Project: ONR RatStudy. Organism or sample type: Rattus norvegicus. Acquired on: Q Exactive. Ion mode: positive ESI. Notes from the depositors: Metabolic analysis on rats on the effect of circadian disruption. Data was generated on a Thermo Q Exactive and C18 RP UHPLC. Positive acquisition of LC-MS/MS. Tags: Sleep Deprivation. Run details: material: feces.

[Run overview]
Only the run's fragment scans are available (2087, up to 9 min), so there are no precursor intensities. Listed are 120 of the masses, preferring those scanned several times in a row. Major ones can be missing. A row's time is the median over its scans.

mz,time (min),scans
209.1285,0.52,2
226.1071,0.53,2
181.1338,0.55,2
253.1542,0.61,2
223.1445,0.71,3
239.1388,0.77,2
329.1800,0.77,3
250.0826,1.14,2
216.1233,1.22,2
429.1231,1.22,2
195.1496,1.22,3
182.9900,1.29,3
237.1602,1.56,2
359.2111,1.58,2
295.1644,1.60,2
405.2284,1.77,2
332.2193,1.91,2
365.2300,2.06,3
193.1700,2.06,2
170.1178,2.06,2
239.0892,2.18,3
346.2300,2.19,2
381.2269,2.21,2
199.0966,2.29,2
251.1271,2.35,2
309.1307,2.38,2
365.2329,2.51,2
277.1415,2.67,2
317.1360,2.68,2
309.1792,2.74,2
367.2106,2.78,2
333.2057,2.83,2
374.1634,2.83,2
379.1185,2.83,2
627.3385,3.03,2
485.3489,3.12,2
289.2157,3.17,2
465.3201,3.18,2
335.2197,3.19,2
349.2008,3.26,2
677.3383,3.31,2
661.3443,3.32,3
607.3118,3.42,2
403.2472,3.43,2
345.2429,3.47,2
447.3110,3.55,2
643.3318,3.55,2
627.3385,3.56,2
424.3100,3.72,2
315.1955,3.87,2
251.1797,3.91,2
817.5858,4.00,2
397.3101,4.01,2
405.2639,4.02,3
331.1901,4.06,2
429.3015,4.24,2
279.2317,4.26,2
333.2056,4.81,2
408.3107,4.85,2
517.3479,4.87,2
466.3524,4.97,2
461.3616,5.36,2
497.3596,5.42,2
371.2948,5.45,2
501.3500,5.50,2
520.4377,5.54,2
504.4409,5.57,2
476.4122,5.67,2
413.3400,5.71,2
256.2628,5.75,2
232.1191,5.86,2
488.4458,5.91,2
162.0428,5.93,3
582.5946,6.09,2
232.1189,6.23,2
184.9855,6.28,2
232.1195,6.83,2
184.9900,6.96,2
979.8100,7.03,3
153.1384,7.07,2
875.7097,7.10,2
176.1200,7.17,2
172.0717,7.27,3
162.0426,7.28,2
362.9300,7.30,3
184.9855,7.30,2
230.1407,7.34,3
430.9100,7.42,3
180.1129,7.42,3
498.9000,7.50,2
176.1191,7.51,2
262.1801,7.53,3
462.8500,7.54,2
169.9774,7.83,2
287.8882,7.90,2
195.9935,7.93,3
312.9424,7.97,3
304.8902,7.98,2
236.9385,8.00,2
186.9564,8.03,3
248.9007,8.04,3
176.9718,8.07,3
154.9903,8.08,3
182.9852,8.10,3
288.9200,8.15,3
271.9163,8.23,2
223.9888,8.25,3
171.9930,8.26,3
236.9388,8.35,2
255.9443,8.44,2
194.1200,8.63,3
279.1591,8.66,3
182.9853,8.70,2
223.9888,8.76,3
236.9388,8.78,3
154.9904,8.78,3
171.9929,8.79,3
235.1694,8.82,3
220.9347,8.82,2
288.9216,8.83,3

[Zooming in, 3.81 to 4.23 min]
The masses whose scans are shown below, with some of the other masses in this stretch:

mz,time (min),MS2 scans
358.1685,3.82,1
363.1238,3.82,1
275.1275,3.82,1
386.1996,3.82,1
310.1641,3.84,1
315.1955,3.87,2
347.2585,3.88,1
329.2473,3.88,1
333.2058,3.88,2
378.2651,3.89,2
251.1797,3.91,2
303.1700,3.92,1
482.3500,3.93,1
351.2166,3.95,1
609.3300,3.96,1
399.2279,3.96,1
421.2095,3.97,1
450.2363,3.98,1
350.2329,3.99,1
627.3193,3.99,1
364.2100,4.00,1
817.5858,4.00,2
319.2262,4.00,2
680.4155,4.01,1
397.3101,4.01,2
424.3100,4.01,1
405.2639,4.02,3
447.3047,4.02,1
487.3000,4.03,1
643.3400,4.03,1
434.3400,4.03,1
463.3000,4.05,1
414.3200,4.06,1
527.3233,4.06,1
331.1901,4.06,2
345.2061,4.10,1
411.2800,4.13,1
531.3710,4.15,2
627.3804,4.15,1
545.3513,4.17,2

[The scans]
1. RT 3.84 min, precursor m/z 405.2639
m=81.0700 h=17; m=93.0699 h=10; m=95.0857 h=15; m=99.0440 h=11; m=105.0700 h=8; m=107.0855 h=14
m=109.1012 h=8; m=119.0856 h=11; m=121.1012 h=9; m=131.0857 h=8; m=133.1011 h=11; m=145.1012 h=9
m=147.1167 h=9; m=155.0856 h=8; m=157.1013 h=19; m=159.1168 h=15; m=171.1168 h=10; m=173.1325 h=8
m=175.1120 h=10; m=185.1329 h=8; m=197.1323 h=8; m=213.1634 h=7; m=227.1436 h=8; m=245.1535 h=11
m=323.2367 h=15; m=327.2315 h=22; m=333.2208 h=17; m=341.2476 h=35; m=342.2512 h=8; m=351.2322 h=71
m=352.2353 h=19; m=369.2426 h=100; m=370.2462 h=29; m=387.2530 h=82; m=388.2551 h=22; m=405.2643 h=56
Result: Formula C24H36O5, ion [M+H]+. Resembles 3a-7,12-diketo-cholanic-acid (CC(CCC(=O)O)C1CCC2C3C(=O)CC4CC(O)CCC4(C)C3CC(=O)C12C) but not peak for peak; possibly an isomer. The isomer CC(CCC(=O)O)C1CCC2C3C(=O)C(=O)C4CC(O)CCC4(C)C3CCC12C fits about as well.
Fragment ions:
  m/z 93.0699 C7H9+
  m/z 95.0857 C7H11+
  m/z 105.0700 C8H9+
  m/z 107.0855 C8H11+
  m/z 109.1012 C8H13+
  m/z 119.0856 C9H11+
  m/z 121.1012 C9H13+
  m/z 131.0857 C10H11+
  m/z 133.1011 C10H13+
  m/z 145.1012 C11H13+
  m/z 147.1167 C11H15+
  m/z 155.0856 C12H11+
  m/z 157.1013 C12H13+
  m/z 159.1168 C12H15+
  m/z 171.1168 C13H15+
  m/z 185.1329 C14H17+
  m/z 197.1323 C15H17+
  m/z 227.1436 C16H19O+
  m/z 323.2367 C23H31O+
  m/z 333.2208 C24H29O+
  m/z 341.2476 C23H33O2+ (loss of CH2O2 + H2O)
  m/z 351.2322 C24H31O2+ (loss of 3 H2O)
  m/z 369.2426 C24H33O3+ (loss of 2 H2O)
  m/z 387.2530 C24H35O4+ (loss of H2O)
  m/z 405.2643 C24H37O5+ precursor

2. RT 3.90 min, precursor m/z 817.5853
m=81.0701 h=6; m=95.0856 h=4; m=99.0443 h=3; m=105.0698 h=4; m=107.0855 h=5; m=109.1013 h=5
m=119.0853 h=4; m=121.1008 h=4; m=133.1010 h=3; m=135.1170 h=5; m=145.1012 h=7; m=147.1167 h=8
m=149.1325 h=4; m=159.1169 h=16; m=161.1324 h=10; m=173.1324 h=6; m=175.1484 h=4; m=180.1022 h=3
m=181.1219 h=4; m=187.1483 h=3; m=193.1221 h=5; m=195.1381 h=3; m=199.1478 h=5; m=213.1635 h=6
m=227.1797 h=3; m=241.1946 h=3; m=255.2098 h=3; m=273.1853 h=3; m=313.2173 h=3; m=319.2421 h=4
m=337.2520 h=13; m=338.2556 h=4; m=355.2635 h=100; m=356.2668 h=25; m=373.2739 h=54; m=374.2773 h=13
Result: Composition C48H81O10+; not identified further. Class: Steroids and steroid derivatives.
Fragment ions:
  m/z 81.0701 C6H9+
  m/z 95.0856 C7H11+
  m/z 105.0698 C8H9+
  m/z 107.0855 C8H11+
  m/z 109.1013 C8H13+
  m/z 135.1170 C10H15+
  m/z 145.1012 C11H13+
  m/z 147.1167 C11H15+
  m/z 159.1169 C12H15+
  m/z 161.1324 C12H17+
  m/z 173.1324 C13H17+
  m/z 175.1484 C13H19+
  m/z 181.1219 C11H17O2+
  m/z 193.1221 C12H17O2+
  m/z 199.1478 C15H19+
  m/z 213.1635 C16H21+
  m/z 319.2421 C24H31+
  m/z 337.2520 C24H33O+
  m/z 355.2635 C24H35O2+
  m/z 373.2739 C24H37O3+

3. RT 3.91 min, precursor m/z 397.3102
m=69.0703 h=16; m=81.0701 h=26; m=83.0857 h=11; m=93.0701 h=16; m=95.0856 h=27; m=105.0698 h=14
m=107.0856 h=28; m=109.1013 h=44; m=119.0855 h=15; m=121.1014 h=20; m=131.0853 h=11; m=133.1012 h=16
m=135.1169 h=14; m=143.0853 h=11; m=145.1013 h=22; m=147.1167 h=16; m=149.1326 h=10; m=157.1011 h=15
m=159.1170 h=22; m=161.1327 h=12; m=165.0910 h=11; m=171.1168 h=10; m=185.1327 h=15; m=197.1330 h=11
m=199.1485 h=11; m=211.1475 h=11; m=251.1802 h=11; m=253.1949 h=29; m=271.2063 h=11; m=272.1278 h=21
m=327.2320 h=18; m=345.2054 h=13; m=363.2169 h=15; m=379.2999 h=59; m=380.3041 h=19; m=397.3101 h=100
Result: Composition C27H41O2+; not identified further. Class: Steroids and steroid derivatives.
Fragment ions:
  m/z 69.0703 C5H9+
  m/z 81.0701 C6H9+
  m/z 83.0857 C6H11+
  m/z 93.0701 C7H9+
  m/z 95.0856 C7H11+
  m/z 105.0698 C8H9+
  m/z 107.0856 C8H11+
  m/z 109.1013 C8H13+
  m/z 119.0855 C9H11+
  m/z 121.1014 C9H13+
  m/z 131.0853 C10H11+
  m/z 133.1012 C10H13+
  m/z 135.1169 C10H15+
  m/z 143.0853 C11H11+
  m/z 145.1013 C11H13+
  m/z 147.1167 C11H15+
  m/z 149.1326 C11H17+
  m/z 157.1011 C12H13+
  m/z 159.1170 C12H15+
  m/z 161.1327 C12H17+
  m/z 165.0910 C10H13O2+
  m/z 171.1168 C13H15+
  m/z 185.1327 C14H17+
  m/z 197.1330 C15H17+
  m/z 199.1485 C15H19+
  m/z 211.1475 C16H19+
  m/z 251.1802 C19H23+
  m/z 253.1949 C19H25+
  m/z 271.2063 C19H27O+
  m/z 327.2320 C22H31O2+ (loss of C5H10)
  m/z 379.2999 C27H39O+ (loss of H2O)
  m/z 397.3101 C27H41O2+ precursor

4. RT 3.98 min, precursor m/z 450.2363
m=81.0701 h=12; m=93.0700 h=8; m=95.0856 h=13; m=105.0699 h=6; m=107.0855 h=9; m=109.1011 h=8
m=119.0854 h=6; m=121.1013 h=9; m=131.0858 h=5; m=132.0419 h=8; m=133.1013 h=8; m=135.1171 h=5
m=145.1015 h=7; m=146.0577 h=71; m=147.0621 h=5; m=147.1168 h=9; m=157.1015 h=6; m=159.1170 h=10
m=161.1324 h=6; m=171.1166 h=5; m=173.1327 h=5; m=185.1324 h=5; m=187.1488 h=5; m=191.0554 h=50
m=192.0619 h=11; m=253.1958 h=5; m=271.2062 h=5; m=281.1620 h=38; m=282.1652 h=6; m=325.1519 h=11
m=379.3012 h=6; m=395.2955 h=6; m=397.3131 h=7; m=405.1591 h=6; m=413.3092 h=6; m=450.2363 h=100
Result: Small ions: 173.1327 C13H17+, 171.1166 C13H15+, 161.1324 C12H17+, 159.1170 C12H15+, 157.1015 C12H13+, 147.1168 C11H15+, 145.1015 C11H13+, 135.1171 C10H15+, 133.1013 C10H13+, 131.0858 C10H11+, 121.1013 C9H13+, 119.0854 C9H11+, 109.1011 C8H13+, 107.0855 C8H11+, 105.0699 C8H9+, 95.0856 C7H11+, 93.0700 C7H9+, 81.0701 C6H9+. No formula scored well. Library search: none.

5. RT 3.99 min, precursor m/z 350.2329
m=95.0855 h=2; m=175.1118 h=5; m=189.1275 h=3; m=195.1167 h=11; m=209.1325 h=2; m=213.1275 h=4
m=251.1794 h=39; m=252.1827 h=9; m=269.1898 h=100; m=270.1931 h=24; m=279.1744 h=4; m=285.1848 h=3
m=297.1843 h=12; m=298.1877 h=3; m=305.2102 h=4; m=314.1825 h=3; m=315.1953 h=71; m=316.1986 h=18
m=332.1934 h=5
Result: Tentatively CC(C)(O)c1ccc2c(c1)C(O)CC1C(C)(C(=O)O)CCCC21C or a related isomer (C20H28O4, [M+NH4]+).
Chance of each structure for C20H28O4 [M+NH4]+:
  0.28 CC(C)(O)c1ccc2c(c1)C(O)CC1C(C)(C(=O)O)CCCC21C
  0.12 CC(CO)c1ccc2c(c1)C(O)CC1C(C)(C(=O)O)CCCC21C
  0.05 1beta,7beta-Dihydroxydehydroabietic acid, CC(C)c1ccc2c(c1)C(O)CC1C(C)(C(=O)O)CCC(O)C21C
  0.03 CC(C)(O)c1ccc2c(c1)CCC1C(C)(C(=O)O)CCC(O)C21C
  0.03 CC(O)(CO)c1ccc2c(c1)CCC1C(C)(C(=O)O)CCCC21C
  0.49 something else
Fragment ions:
  m/z 175.1118 C12H15O+
  m/z 251.1794 C19H23+
  m/z 269.1898 C19H25O+
  m/z 297.1843 C20H25O2+ (loss of 2 H2O + NH3)
  m/z 315.1953 C20H27O3+ (loss of H2O + NH3)

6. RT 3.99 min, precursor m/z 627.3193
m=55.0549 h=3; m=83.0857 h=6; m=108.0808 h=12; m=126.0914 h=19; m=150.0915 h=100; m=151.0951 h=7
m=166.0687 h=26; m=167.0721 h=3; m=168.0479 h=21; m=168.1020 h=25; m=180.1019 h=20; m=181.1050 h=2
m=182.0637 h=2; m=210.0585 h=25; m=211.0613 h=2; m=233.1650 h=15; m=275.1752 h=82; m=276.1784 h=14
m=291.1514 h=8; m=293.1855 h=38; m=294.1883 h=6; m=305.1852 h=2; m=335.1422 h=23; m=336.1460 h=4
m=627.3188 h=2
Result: Ion formula probably C33H47N4O6S+.
Fragment ions:
  m/z 83.0857 C6H11+
  m/z 108.0808 C7H10N+
  m/z 126.0914 C7H12NO+
  m/z 150.0915 C9H12NO+
  m/z 166.0687 C9H12NS+
  m/z 168.0479 C8H10NOS+
  m/z 168.1020 C9H14NO2+
  m/z 180.1019 C10H14NO2+
  m/z 210.0585 C10H12NO2S+
  m/z 233.1650 C14H21N2O+
  m/z 275.1752 C16H23N2O2+
  m/z 293.1855 C16H25N2O3+
  m/z 627.3188 C33H47N4O6S+ precursor

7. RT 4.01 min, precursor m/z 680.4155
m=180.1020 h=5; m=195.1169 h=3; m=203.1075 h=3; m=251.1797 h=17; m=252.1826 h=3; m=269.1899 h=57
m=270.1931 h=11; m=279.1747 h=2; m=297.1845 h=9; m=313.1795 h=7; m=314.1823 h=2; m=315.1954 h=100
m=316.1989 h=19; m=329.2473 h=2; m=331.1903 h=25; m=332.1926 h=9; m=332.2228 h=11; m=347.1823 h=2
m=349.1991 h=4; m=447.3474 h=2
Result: Ion formula probably C40H58NO8+.
Fragment ions:
  m/z 180.1020 C10H14NO2+
  m/z 251.1797 C19H23+
  m/z 269.1899 C19H25O+
  m/z 297.1845 C20H25O2+
  m/z 313.1795 C20H25O3+
  m/z 315.1954 C20H27O3+
  m/z 331.1903 C20H27O4+
  m/z 332.2228 C20H30NO3+

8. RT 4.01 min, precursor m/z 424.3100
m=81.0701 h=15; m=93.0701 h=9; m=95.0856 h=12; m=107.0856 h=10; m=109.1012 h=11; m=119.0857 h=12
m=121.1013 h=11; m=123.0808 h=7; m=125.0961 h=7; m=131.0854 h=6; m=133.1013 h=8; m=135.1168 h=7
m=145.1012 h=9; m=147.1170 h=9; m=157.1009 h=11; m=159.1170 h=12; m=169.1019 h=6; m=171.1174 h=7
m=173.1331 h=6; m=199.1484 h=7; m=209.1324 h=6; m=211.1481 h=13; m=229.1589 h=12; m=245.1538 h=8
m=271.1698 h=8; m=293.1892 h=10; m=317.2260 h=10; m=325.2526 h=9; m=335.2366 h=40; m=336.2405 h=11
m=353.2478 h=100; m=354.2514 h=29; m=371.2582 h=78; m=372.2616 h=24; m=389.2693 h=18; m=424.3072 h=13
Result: Small ions: 173.1331 C13H17+, 171.1174 C13H15+, 169.1019 C13H13+, 159.1170 C12H15+, 157.1009 C12H13+, 147.1170 C11H15+, 145.1012 C11H13+, 135.1168 C10H15+, 133.1013 C10H13+, 131.0854 C10H11+, 121.1013 C9H13+, 119.0857 C9H11+, 109.1012 C8H13+, 107.0856 C8H11+, 95.0856 C7H11+, 93.0701 C7H9+, 81.0701 C6H9+. No formula scored well. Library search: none.

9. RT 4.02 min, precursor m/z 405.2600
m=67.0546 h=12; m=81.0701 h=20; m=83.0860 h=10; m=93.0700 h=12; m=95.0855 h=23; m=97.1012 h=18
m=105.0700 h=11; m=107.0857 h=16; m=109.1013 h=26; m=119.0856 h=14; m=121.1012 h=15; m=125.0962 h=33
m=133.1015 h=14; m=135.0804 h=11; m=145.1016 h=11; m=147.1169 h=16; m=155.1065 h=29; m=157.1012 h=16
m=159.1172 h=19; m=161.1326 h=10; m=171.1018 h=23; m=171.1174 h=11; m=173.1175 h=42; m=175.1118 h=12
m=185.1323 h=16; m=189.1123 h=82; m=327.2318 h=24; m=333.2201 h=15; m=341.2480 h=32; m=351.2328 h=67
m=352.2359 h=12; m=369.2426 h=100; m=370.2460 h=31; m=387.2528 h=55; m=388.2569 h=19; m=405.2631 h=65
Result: Ion formula probably C22H38NaO5+. A better scan would help confirm this.
Fragment ions:
  m/z 67.0546 C5H7+
  m/z 81.0701 C6H9+
  m/z 83.0860 C6H11+
  m/z 93.0700 C7H9+
  m/z 95.0855 C7H11+
  m/z 97.1012 C7H13+
  m/z 105.0700 C8H9+
  m/z 107.0857 C8H11+
  m/z 109.1013 C8H13+
  m/z 119.0856 C9H11+
  m/z 121.1012 C9H13+
  m/z 125.0962 C8H13O+
  m/z 133.1015 C10H13+
  m/z 135.0804 C9H11O+
  m/z 145.1016 C11H13+
  m/z 147.1169 C11H15+
  m/z 155.1065 C9H15O2+
  m/z 157.1012 C12H13+
  m/z 159.1172 C12H15+
  m/z 161.1326 C12H17+
  m/z 171.1018 C9H15O3+
  m/z 171.1174 C13H15+
  m/z 173.1175 C9H17O3+
  m/z 175.1118 C12H15O+
  m/z 185.1323 C14H17+
  m/z 189.1123 C9H17O4+
  m/z 387.2528 C22H36NaO4+ (loss of H2O)
  m/z 405.2631 C22H38NaO5+ precursor

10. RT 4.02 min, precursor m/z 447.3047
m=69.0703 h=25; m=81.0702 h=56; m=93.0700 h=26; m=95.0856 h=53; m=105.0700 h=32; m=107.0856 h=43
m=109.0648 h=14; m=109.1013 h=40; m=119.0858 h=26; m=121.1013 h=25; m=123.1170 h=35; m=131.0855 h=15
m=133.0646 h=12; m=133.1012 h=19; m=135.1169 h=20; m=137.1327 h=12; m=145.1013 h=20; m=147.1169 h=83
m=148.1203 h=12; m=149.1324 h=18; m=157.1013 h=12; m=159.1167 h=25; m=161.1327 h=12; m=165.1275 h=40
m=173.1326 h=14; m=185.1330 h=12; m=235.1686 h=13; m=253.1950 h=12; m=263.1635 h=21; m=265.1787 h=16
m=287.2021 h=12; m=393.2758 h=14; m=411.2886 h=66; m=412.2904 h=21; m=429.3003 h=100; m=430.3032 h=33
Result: Small ions: 173.1326 C13H17+, 161.1327 C12H17+, 159.1167 C12H15+, 157.1013 C12H13+, 149.1324 C11H17+, 147.1169 C11H15+, 145.1013 C11H13+, 137.1327 C10H17+, 135.1169 C10H15+, 133.1012 C10H13+, 131.0855 C10H11+, 123.1170 C9H15+, 121.1013 C9H13+, 119.0858 C9H11+, 109.1013 C8H13+, 107.0856 C8H11+, 105.0700 C8H9+, 95.0856 C7H11+, 93.0700 C7H9+, 81.0702 C6H9+, 69.0703 C5H9+. No formula scored well. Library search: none.

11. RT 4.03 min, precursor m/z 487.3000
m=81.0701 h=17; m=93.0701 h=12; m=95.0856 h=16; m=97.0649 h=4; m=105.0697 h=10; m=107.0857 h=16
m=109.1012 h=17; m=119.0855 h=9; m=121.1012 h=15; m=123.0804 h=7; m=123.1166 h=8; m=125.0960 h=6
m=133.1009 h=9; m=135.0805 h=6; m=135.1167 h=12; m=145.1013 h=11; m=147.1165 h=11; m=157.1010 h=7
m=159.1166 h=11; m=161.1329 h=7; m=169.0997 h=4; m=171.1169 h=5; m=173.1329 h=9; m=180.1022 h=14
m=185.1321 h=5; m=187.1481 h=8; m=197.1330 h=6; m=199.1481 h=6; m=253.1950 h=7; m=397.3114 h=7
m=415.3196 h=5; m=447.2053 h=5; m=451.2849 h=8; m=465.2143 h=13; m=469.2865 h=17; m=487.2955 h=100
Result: Small ions: 173.1329 C13H17+, 171.1169 C13H15+, 161.1329 C12H17+, 159.1166 C12H15+, 157.1010 C12H13+, 147.1165 C11H15+, 145.1013 C11H13+, 135.1167 C10H15+, 133.1009 C10H13+, 123.1166 C9H15+, 121.1012 C9H13+, 119.0855 C9H11+, 109.1012 C8H13+, 107.0857 C8H11+, 105.0697 C8H9+, 95.0856 C7H11+, 93.0701 C7H9+, 81.0701 C6H9+. Formula candidates: C28H43N2O3S+, score 0.46. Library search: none.

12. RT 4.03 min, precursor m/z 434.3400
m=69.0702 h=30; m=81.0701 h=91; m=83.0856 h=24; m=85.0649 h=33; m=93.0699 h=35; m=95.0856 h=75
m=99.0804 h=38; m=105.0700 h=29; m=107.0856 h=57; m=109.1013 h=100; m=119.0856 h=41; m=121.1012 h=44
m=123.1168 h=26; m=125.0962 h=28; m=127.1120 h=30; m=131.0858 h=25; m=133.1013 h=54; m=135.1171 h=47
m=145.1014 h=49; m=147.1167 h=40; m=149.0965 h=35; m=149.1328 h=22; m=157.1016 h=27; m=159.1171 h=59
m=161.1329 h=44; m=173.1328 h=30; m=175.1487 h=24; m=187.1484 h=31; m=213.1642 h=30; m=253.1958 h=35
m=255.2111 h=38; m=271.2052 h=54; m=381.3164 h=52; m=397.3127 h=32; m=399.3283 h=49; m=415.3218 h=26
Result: Small ions: 173.1328 C13H17+, 161.1329 C12H17+, 159.1171 C12H15+, 157.1016 C12H13+, 149.1328 C11H17+, 147.1167 C11H15+, 145.1014 C11H13+, 135.1171 C10H15+, 133.1013 C10H13+, 131.0858 C10H11+, 123.1168 C9H15+, 121.1012 C9H13+, 119.0856 C9H11+, 109.1013 C8H13+, 107.0856 C8H11+, 105.0700 C8H9+, 95.0856 C7H11+, 93.0699 C7H9+, 83.0856 C6H11+, 81.0701 C6H9+, 69.0702 C5H9+. Formula candidates: C30H44NO+, score 0.41. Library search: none.

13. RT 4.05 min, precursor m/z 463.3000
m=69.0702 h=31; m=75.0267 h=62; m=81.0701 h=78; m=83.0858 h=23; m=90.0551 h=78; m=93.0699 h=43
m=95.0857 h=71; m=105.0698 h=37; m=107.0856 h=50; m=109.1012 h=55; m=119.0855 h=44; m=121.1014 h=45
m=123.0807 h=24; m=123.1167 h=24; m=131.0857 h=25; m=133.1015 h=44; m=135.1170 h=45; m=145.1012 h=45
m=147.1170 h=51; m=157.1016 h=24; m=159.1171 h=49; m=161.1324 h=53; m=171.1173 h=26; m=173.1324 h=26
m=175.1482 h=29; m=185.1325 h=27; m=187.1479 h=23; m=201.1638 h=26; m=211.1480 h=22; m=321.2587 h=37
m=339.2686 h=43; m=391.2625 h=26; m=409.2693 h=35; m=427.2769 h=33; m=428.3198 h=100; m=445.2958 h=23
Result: Neutral losses: 2 H2O to 427.2769, 3 H2O to 409.2693. Small ions: 173.1324 C13H17+, 171.1173 C13H15+, 161.1324 C12H17+, 159.1171 C12H15+, 157.1016 C12H13+, 147.1170 C11H15+, 145.1012 C11H13+, 135.1170 C10H15+, 133.1015 C10H13+, 131.0857 C10H11+, 123.1167 C9H15+, 121.1014 C9H13+, 119.0855 C9H11+, 109.1012 C8H13+, 107.0856 C8H11+, 105.0698 C8H9+, 95.0857 C7H11+, 93.0699 C7H9+, 90.0551 C3H8NO2+, 83.0858 C6H11+, 81.0701 C6H9+, 69.0702 C5H9+. No formula scored well. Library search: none.

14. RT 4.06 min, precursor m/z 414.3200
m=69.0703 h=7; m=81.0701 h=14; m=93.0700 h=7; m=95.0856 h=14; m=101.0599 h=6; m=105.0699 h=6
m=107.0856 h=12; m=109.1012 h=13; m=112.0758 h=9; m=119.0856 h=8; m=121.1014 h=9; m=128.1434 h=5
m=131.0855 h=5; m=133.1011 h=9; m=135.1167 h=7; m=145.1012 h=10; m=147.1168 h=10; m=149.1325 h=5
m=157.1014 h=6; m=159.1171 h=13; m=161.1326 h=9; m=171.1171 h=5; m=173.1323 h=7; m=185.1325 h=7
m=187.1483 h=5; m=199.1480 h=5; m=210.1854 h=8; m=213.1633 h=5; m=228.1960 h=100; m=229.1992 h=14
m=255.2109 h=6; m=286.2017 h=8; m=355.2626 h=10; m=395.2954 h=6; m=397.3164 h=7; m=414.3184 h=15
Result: Small ions: 173.1323 C13H17+, 171.1171 C13H15+, 161.1326 C12H17+, 159.1171 C12H15+, 157.1014 C12H13+, 147.1168 C11H15+, 145.1012 C11H13+, 135.1167 C10H15+, 133.1011 C10H13+, 131.0855 C10H11+, 128.1434 C8H18N+, 121.1014 C9H13+, 119.0856 C9H11+, 109.1012 C8H13+, 107.0856 C8H11+, 105.0699 C8H9+, 95.0856 C7H11+, 93.0700 C7H9+, 81.0701 C6H9+, 69.0703 C5H9+. Formula candidates: C23H44NO5+, score 0.43. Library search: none.

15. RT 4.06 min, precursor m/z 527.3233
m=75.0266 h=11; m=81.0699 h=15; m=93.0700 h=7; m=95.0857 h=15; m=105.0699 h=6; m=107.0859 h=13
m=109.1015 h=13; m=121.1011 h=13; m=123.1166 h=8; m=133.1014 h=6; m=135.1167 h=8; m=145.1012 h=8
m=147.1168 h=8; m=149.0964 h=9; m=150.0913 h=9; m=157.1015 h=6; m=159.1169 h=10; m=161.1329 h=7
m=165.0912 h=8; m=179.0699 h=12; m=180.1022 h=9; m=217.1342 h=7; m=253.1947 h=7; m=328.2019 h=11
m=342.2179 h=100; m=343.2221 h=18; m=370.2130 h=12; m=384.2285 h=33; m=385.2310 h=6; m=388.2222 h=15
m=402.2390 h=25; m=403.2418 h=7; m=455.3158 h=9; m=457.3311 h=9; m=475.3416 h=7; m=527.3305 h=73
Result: Small ions: 161.1329 C12H17+, 159.1169 C12H15+, 157.1015 C12H13+, 147.1168 C11H15+, 145.1012 C11H13+, 135.1167 C10H15+, 133.1014 C10H13+, 123.1166 C9H15+, 121.1011 C9H13+, 109.1015 C8H13+, 107.0859 C8H11+, 105.0699 C8H9+, 95.0857 C7H11+, 93.0700 C7H9+, 81.0699 C6H9+. No formula scored well. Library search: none.

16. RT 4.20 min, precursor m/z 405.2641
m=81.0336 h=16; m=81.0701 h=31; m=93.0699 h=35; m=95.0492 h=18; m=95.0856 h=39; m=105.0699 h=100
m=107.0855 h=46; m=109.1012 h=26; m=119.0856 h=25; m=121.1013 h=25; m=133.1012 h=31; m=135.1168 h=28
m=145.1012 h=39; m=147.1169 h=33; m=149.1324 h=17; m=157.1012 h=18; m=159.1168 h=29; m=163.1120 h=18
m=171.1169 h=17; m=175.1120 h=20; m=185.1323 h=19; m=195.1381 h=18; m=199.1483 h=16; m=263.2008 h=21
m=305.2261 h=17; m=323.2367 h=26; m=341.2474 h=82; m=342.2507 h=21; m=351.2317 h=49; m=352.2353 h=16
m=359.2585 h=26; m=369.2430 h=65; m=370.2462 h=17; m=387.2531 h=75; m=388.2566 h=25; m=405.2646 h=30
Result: Composition C24H37O5+; not identified further. Class: Steroids and steroid derivatives.
Fragment ions:
  m/z 81.0336 C5H5O+
  m/z 81.0701 C6H9+
  m/z 93.0699 C7H9+
  m/z 95.0492 C6H7O+
  m/z 95.0856 C7H11+
  m/z 105.0699 C8H9+
  m/z 107.0855 C8H11+
  m/z 109.1012 C8H13+
  m/z 119.0856 C9H11+
  m/z 121.1013 C9H13+
  m/z 133.1012 C10H13+
  m/z 135.1168 C10H15+
  m/z 145.1012 C11H13+
  m/z 147.1169 C11H15+
  m/z 149.1324 C11H17+
  m/z 157.1012 C12H13+
  m/z 159.1168 C12H15+
  m/z 163.1120 C11H15O+
  m/z 171.1169 C13H15+
  m/z 175.1120 C12H15O+
  m/z 185.1323 C14H17+
  m/z 195.1381 C12H19O2+
  m/z 199.1483 C15H19+
  m/z 263.2008 C17H27O2+
  m/z 305.2261 C23H29+
  m/z 323.2367 C23H31O+
  m/z 341.2474 C23H33O2+ (loss of CH2O2 + H2O)
  m/z 351.2317 C24H31O2+ (loss of 3 H2O)
  m/z 359.2585 C23H35O3+ (loss of CH2O2)
  m/z 369.2430 C24H33O3+ (loss of 2 H2O)
  m/z 387.2531 C24H35O4+ (loss of H2O)
  m/z 405.2646 C24H37O5+ precursor

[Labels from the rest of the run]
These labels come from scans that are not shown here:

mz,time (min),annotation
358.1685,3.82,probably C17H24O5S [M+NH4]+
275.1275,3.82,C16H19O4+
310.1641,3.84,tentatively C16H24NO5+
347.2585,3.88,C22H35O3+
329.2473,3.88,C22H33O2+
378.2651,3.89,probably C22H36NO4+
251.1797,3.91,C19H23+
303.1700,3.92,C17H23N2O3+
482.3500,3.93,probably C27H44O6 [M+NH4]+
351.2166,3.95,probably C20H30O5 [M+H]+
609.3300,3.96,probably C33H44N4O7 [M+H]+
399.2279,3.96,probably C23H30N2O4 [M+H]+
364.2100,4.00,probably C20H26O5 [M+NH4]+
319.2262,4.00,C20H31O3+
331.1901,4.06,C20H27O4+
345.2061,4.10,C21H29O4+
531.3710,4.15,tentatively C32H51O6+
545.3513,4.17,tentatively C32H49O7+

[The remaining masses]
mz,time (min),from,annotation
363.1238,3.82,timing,probably [M+Na]+ of the molecule that gives 358.1685 (C17H24O5S)
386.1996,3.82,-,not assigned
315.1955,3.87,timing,probably [M+H-2H2O]+ of the molecule that gives 351.2166 (C20H30O5)
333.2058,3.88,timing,probably [M+H-H2O]+ of the molecule that gives 351.2166 (C20H30O5)
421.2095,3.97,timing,probably [M+Na]+ of the molecule that gives 399.2279 (C23H30N2O4)
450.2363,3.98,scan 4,not assigned
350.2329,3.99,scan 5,"tentatively CC(C)(O)c1ccc2c(c1)C(O)CC1C(C)(C(=O)O)CCCC21C or an isomer, C20H28O4 [M+NH4]+"
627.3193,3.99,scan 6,tentatively C33H47N4O6S+
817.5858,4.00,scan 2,C48H81O10+
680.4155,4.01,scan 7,tentatively C40H58NO8+
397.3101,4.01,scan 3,C27H41O2+
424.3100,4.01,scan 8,not assigned
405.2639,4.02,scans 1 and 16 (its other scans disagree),"tentatively 3a-7,12-diketo-cholanic-acid or an isomer, C24H36O5 [M+H]+"
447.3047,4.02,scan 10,not assigned
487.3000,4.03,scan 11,not assigned
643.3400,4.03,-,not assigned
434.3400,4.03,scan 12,not assigned
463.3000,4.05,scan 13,not assigned
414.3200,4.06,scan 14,not assigned
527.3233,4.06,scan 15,not assigned
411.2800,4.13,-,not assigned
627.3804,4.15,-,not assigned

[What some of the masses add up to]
- At 3.82 min, 2 masses probably come from one molecule, C17H24O5S: 358.1685 [M+NH4]+ and 363.1238 [M+Na]+.
- At 3.95 min, 3 masses probably come from one molecule, C20H30O5: 351.2166 [M+H]+, 333.2058 [M+H-H2O]+ and 315.1955 [M+H-2H2O]+.
- At 3.96 min, 2 masses probably come from one molecule, C23H30N2O4: 399.2279 [M+H]+ and 421.2095 [M+Na]+.